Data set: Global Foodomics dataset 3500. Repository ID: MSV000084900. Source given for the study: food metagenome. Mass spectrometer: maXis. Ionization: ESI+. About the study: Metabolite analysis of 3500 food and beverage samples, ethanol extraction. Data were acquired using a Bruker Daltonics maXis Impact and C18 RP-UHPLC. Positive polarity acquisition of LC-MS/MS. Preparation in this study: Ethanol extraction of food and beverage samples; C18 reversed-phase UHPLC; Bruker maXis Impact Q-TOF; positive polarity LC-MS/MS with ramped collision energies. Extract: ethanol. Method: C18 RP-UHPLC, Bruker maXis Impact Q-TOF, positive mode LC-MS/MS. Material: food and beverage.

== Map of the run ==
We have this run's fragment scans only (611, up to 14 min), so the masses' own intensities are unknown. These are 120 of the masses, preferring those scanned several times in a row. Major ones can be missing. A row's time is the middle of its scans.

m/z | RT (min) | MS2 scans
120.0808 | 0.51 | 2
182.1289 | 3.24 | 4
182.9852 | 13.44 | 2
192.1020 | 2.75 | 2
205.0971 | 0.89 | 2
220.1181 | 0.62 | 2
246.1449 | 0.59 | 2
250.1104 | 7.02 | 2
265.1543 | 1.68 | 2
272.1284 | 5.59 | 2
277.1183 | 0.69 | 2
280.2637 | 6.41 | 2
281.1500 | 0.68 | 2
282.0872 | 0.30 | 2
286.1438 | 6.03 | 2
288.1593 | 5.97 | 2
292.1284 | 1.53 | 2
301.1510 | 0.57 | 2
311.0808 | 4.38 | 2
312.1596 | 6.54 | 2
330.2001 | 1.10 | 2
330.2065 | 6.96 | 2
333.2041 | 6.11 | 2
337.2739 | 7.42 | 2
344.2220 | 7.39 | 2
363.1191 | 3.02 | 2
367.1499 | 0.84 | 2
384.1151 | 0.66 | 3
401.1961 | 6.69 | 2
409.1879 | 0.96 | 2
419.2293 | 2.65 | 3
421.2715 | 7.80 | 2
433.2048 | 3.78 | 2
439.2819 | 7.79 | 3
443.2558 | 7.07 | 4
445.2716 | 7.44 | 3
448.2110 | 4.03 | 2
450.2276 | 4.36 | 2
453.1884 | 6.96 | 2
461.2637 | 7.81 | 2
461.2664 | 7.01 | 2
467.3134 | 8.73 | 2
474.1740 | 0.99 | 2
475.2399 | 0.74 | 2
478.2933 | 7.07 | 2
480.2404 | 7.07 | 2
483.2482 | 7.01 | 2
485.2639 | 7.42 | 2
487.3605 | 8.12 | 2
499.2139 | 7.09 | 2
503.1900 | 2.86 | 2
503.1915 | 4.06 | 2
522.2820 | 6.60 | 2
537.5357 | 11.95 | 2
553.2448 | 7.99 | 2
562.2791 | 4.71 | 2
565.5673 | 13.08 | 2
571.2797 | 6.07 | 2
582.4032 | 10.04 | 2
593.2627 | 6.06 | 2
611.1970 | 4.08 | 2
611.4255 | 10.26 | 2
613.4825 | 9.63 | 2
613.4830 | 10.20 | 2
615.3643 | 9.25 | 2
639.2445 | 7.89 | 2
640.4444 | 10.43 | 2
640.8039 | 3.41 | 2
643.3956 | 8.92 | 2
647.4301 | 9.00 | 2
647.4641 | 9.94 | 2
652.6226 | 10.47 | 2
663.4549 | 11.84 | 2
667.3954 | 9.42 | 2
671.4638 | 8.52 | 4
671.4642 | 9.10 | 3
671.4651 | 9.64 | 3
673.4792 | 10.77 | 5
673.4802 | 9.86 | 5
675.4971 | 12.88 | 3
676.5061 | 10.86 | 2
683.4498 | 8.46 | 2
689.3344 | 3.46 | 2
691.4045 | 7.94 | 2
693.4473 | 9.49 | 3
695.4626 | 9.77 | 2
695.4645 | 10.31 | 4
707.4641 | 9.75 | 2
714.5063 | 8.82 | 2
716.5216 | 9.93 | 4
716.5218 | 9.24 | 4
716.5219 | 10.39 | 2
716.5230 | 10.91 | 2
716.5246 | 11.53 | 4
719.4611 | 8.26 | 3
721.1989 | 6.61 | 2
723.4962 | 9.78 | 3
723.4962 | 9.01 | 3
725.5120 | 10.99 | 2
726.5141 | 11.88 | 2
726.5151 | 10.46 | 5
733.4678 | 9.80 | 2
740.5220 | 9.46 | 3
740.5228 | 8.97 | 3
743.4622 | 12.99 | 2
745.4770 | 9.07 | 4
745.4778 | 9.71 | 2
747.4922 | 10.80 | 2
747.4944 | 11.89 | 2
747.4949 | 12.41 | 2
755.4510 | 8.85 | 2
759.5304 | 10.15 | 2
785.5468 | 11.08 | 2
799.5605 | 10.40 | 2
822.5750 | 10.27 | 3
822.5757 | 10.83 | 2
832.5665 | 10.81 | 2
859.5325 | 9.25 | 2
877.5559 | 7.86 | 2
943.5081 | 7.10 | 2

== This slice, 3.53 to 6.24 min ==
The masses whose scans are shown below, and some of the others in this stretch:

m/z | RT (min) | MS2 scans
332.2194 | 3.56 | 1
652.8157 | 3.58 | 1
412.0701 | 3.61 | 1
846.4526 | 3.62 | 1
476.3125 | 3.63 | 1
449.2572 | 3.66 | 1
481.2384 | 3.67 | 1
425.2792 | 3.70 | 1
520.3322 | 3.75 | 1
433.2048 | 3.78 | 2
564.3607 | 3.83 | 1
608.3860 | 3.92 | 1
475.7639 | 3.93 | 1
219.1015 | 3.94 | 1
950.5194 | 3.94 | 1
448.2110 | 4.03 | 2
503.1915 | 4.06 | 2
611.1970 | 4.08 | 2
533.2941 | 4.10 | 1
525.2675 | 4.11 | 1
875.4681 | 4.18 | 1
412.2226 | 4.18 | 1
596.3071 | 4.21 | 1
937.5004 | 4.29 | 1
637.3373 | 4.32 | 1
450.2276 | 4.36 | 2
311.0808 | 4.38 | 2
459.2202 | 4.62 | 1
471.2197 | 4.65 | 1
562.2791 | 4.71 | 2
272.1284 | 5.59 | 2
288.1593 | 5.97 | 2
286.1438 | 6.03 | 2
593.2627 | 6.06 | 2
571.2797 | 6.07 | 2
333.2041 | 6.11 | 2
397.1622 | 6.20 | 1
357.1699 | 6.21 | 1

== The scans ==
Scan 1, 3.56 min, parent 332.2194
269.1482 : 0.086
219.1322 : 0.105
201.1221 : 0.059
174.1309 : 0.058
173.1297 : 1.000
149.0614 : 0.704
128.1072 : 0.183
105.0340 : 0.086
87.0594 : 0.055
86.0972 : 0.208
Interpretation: Best ion formula, uncertain: C15H30N3O5+. This scan alone may not settle the call.

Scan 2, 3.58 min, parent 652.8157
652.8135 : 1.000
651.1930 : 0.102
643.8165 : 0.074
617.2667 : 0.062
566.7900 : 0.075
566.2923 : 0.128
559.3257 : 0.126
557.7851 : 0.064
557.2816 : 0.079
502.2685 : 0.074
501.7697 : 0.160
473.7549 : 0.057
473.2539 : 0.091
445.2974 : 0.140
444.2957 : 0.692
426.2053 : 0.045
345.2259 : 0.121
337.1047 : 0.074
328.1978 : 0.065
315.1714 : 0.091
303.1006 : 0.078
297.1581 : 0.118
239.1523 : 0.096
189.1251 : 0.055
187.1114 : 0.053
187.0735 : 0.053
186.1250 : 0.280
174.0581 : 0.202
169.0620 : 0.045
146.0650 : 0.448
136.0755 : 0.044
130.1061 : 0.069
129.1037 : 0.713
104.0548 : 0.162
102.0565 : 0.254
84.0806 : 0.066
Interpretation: Fragments with one fitting formula: 136.0755 C8H10NO+, 84.0806 C5H10N+.

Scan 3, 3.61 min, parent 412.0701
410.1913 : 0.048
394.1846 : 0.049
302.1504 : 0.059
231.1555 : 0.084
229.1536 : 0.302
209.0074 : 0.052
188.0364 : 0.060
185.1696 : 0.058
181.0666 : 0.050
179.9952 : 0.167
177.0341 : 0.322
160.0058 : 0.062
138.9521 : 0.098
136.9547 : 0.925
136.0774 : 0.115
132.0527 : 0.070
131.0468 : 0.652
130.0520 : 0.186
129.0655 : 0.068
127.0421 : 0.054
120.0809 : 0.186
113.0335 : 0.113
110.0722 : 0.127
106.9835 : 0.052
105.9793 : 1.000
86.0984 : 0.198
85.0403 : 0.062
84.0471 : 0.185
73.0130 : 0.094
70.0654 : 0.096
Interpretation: Fragments with one fitting formula: 129.0655 C5H9N2O2+, 120.0809 C8H10N+, 85.0403 C3H5N2O+, 70.0654 C4H8N+.

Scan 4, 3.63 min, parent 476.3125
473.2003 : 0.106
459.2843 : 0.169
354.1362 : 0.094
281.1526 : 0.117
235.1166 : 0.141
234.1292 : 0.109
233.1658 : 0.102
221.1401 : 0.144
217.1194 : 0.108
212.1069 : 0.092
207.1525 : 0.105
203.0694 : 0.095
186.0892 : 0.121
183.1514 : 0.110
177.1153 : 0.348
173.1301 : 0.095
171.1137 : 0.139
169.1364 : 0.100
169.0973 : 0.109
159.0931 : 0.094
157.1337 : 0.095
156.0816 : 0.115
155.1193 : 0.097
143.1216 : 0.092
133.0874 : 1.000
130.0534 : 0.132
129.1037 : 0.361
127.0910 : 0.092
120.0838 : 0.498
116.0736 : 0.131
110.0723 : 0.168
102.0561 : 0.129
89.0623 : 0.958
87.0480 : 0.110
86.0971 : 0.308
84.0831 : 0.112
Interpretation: Fragments with one fitting formula: 169.0973 C8H13N2O2+, 157.1337 C8H17N2O+, 156.0816 C11H10N+, 86.0971 C5H12N+.

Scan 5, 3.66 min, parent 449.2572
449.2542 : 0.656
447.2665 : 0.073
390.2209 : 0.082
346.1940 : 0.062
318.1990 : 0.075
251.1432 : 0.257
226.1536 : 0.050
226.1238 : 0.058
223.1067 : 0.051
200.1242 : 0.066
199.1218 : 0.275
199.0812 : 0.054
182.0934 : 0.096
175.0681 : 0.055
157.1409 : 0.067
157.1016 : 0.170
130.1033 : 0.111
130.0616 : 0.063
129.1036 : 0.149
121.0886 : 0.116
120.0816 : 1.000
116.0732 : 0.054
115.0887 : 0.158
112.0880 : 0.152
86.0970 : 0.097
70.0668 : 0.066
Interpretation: Fragments with one fitting formula: 157.1016 C12H13+, 86.0970 C5H12N+.

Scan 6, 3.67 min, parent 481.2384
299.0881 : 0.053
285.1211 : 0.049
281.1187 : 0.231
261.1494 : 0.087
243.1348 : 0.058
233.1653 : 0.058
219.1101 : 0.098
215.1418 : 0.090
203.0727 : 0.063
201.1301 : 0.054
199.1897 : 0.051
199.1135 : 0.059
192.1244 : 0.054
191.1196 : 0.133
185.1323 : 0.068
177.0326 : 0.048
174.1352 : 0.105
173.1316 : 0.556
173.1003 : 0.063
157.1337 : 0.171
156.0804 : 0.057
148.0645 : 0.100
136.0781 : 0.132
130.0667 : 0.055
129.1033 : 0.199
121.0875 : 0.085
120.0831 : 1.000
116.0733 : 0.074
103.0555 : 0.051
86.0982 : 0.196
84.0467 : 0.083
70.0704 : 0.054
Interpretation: Losses from the precursor: C12H20O10 to 157.1337. Fragments with one fitting formula: 157.1337 C8H17N2O+, 156.0804 C11H10N+.

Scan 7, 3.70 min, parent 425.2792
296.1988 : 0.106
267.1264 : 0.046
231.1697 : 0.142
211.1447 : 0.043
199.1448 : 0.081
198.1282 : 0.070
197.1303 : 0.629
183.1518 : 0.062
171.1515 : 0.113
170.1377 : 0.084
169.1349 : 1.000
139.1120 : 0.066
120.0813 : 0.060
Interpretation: Fragments with one fitting formula: 139.1120 C9H15O+, 120.0813 C8H10N+.

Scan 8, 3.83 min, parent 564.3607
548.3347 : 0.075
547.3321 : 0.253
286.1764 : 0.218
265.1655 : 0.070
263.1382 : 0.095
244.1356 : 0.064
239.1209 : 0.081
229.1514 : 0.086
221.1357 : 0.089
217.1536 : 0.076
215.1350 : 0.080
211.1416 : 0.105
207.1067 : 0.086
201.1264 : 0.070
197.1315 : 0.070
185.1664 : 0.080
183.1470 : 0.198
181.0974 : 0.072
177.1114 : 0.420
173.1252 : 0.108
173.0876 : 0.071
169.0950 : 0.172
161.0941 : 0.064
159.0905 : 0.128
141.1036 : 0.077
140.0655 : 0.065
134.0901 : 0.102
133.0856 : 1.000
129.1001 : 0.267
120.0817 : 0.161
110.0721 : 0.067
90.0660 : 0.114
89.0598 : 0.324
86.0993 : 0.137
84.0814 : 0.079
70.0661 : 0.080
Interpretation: Likely dodecaethylene glycol, OCCOCCOCCOCCOCCOCCOCCOCCOCCOCCOCCOCCO (C24H50O13, [M+NH4]+). (p = 0.79). Likely class: Organooxygen compounds.
Fragment ions:
  m/z 547.3321 C24H51O13+ loss of NH3
  m/z 265.1655 C12H25O6+ (*CCOCCOCCOCCOCCOCCO)
  m/z 177.1114 C8H17O4+ (*CCOCCOCCOCCO)
  m/z 133.0856 C6H13O3+ (*CCOCCOCCO)
  m/z 89.0598 C4H9O2+ (*CCOCCO)
Candidates for C24H50O13 [M+NH4]+, with the chance of each:
  dodecaethylene glycol, OCCOCCOCCOCCOCCOCCOCCOCCOCCOCCOCCOCCO, p=0.79
  none of these, p=0.21

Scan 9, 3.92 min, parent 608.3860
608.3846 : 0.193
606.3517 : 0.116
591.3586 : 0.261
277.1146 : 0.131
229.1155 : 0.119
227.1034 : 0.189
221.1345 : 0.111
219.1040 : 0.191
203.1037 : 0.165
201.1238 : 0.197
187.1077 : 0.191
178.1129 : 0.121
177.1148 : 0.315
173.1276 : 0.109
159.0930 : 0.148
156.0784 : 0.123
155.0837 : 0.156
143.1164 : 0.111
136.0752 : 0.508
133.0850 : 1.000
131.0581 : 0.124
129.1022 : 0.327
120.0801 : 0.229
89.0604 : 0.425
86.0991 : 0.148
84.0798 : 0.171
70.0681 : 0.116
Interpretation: Best ion formula, uncertain: C26H58NO14+. (p = 0.74). Likely class: Organooxygen compounds.
Fragment ions:
  m/z 608.3846 C26H58NO14+ (precursor)
  m/z 591.3586 C26H55O14+ loss of NH3
  m/z 219.1040 C16H13N+•
  m/z 177.1148 C11H15NO+•
  m/z 133.0850 C6H13O3+
  m/z 89.0604 C4H9O2+

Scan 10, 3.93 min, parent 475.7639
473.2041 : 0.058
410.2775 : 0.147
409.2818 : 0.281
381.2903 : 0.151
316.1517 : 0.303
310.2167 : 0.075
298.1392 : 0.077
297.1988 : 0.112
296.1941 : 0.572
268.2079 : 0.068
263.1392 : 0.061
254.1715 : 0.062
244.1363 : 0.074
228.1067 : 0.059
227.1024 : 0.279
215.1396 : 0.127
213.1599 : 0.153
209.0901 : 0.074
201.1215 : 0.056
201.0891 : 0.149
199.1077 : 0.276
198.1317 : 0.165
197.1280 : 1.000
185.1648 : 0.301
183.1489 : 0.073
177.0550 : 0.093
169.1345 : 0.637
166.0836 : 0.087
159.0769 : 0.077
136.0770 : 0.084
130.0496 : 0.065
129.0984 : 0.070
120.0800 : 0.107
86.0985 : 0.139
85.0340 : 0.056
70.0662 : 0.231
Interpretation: Fragments with one fitting formula: 159.0769 C6H11N2O3+, 130.0496 C5H8NO3+.

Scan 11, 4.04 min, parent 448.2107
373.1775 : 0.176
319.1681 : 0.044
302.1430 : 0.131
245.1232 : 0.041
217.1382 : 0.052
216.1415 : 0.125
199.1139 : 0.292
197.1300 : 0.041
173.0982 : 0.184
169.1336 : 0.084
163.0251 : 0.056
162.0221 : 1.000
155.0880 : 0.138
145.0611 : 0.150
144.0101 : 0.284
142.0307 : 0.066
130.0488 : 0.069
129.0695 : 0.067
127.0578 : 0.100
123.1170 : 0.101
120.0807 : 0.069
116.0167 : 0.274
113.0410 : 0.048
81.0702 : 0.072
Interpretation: Ion C19H34N3O7S+, likely [M+H]+ of C19H33N3O7S; structure open. (p = 0.96). Likely class: Carboxylic acids and derivatives.
Fragment ions:
  m/z 319.1681 C14H27N2O4S+
  m/z 302.1430 C14H24NO4S+
  m/z 216.1415 C11H22NOS+
  m/z 169.1336 C9H17N2O+
  m/z 162.0221 C5H8NO3S+
  m/z 145.0611 C5H9N2O3+
  m/z 129.0695 C10H9+
  m/z 127.0578 C7H11S+
  m/z 123.1170 C9H15+
  m/z 120.0807 C8H10N+
  m/z 116.0167 C4H6NOS+
  m/z 81.0702 C6H9+

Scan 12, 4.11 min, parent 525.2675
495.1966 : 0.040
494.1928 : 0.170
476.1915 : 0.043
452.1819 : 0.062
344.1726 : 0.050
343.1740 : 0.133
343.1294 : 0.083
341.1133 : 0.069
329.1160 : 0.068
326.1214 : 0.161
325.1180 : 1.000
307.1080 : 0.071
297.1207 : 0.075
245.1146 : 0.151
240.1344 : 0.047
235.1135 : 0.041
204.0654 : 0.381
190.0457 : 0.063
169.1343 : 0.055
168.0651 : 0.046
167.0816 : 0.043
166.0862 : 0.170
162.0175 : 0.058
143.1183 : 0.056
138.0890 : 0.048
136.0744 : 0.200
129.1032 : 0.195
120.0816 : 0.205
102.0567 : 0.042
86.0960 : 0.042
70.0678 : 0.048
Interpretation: Fragments with one fitting formula: 169.1343 C9H17N2O+, 143.1183 C7H15N2O+.

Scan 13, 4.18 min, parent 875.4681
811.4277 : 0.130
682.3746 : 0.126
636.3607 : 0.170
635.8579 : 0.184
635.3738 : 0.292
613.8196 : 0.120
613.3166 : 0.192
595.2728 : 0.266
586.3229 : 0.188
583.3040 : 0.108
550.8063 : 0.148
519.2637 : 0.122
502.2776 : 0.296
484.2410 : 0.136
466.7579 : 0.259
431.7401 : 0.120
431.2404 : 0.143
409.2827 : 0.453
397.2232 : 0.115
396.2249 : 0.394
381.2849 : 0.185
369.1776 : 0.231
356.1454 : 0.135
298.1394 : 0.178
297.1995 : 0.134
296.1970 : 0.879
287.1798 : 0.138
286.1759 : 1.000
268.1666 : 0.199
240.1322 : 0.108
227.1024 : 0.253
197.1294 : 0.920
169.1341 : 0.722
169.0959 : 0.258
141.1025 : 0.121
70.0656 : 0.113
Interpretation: [2M+H]+ of C25H31N3O4; a weak lead is Dicoumaroyl Spermidine, O=C(C=Cc1ccc(O)cc1)NCCCCNCCCNC(=O)C=Cc1ccc(O)cc1 or something close to it. This ion alone may not settle the call. (p = 0.53).
Fragment ions:
  m/z 811.4277 C49H57N5O6+•
  m/z 586.3229 C30H44N5O7+
  m/z 519.2637 C34H35N2O3+
  m/z 502.2776 C26H38N4O6+•
  m/z 484.2410 C21H34N5O8+
  m/z 396.2249 C18H30N5O5+
  m/z 369.1776 C16H25N4O6+
  m/z 356.1454 C15H22N3O7+
  m/z 298.1394 C13H20N3O5+
  m/z 296.1970 C15H26N3O3+
  m/z 286.1759 C13H24N3O4+
  m/z 268.1666 C13H22N3O3+
  m/z 227.1024 C10H15N2O4+
  m/z 197.1294 C10H17N2O2+
  m/z 169.1341 C9H17N2O+
  m/z 169.0959 C6H11N5O+•
  m/z 141.1025 C7H13N2O+
  m/z 70.0656 C4H8N+

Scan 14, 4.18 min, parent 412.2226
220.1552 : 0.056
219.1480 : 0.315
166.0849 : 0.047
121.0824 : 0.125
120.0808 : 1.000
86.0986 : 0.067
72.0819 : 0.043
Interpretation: Ion C23H30N3O4+, likely [M+H]+ of C23H29N3O4; structure open. This scan alone may not settle the call. (p = 0.72).
Fragment ions:
  m/z 220.1552 C10H22NO4+
  m/z 120.0808 C8H10N+
Candidates for C23H29N3O4 [M+H]+, with the chance of each:
  Phe-Val-Phe, CC(C)C(NC(=O)C(N)Cc1ccccc1)C(=O)NC(Cc1ccccc1)C(=O)O, p=0.21
  Phe-Phe-Val, CC(C)C(NC(=O)C(Cc1ccccc1)NC(=O)C(N)Cc1ccccc1)C(=O)O, p=0.17
  Val-Phe-Phe, CC(C)C(N)C(=O)NC(Cc1ccccc1)C(=O)NC(Cc1ccccc1)C(=O)O, p=0.04
  none of these, p=0.58

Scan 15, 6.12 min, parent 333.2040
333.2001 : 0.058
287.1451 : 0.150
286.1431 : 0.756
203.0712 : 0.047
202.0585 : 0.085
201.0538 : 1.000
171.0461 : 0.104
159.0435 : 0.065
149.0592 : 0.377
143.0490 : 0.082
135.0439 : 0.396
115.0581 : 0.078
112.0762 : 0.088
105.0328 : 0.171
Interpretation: Best ion formula, uncertain: C18H30NaO4+. This scan alone may not settle the call. Much of the strong signal is not assigned to this ion.

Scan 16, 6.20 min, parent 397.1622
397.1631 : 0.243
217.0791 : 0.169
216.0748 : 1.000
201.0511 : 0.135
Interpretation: Likely C=CCc1cc(OC)c(OC(C)C(O)c2ccc(O)c(OC)c2)c(OC)c1 (C21H26O6, [M+Na]+).

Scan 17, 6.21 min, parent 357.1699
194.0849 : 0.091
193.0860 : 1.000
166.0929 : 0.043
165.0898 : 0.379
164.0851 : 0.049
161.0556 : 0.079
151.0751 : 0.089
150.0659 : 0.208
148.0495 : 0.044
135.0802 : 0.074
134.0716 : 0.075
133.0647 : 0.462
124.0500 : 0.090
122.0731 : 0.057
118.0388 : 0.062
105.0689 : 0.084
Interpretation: Ion formula C21H25O5+; adduct and structure open. This scan alone may not settle the call. (p = 0.97).
Fragment ions:
  m/z 193.0860 C11H13O3+
  m/z 151.0751 C9H11O2+
  m/z 135.0802 C9H11O+
  m/z 133.0647 C9H9O+

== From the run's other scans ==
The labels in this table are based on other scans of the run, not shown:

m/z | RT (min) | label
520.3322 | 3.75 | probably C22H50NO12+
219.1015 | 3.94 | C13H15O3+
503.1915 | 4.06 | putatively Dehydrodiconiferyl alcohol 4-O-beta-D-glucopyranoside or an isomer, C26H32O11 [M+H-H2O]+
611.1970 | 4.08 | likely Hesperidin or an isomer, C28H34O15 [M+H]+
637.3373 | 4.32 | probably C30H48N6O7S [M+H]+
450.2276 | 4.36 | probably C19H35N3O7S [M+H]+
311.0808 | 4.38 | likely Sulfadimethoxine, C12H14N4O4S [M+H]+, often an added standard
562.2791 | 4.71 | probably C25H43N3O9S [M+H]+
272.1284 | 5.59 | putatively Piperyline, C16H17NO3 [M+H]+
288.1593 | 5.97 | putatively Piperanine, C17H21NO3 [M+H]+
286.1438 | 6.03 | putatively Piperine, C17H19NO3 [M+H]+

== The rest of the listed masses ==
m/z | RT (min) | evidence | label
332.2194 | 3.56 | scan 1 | tentatively C15H30N3O5+
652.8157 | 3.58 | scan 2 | unassigned
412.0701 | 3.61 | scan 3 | unassigned
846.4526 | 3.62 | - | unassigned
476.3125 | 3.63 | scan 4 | unassigned
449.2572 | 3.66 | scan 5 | unassigned
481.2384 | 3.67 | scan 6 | unassigned
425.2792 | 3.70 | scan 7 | unassigned
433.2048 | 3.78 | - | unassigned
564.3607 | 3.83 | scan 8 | likely dodecaethylene glycol, C24H50O13 [M+NH4]+, usually a lab contaminant
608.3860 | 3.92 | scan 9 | tentatively C26H58NO14+
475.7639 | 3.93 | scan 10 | unassigned
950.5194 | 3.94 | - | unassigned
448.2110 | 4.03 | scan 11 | probably C19H33N3O7S [M+H]+
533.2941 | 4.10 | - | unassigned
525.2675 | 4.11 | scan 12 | unassigned
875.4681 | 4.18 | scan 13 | tentatively Dicoumaroyl Spermidine or an isomer, C25H31N3O4 [2M+H]+
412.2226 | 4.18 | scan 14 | probably C23H29N3O4 [M+H]+
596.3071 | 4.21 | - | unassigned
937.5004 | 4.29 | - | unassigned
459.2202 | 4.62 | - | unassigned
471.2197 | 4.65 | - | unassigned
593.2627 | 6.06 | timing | probably [2M+Na]+ of the molecule that gives 286.1438 (putatively Piperine)
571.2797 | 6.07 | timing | probably [2M+H]+ of the molecule that gives 286.1438 (putatively Piperine)
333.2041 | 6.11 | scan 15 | tentatively C18H30NaO4+ (the spectrum may be mixed)
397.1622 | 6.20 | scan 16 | likely C=CCc1cc(OC)c(OC(C)C(O)c2ccc(O)c(OC)c2)c(OC)c1, C21H26O6 [M+Na]+
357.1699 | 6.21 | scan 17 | probably C21H25O5+

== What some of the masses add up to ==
- At 6.03 min, 3 masses probably come from one molecule, putatively Piperine (C17H19NO3): 286.1438 [M+H]+, 571.2797 [2M+H]+ and 593.2627 [2M+Na]+.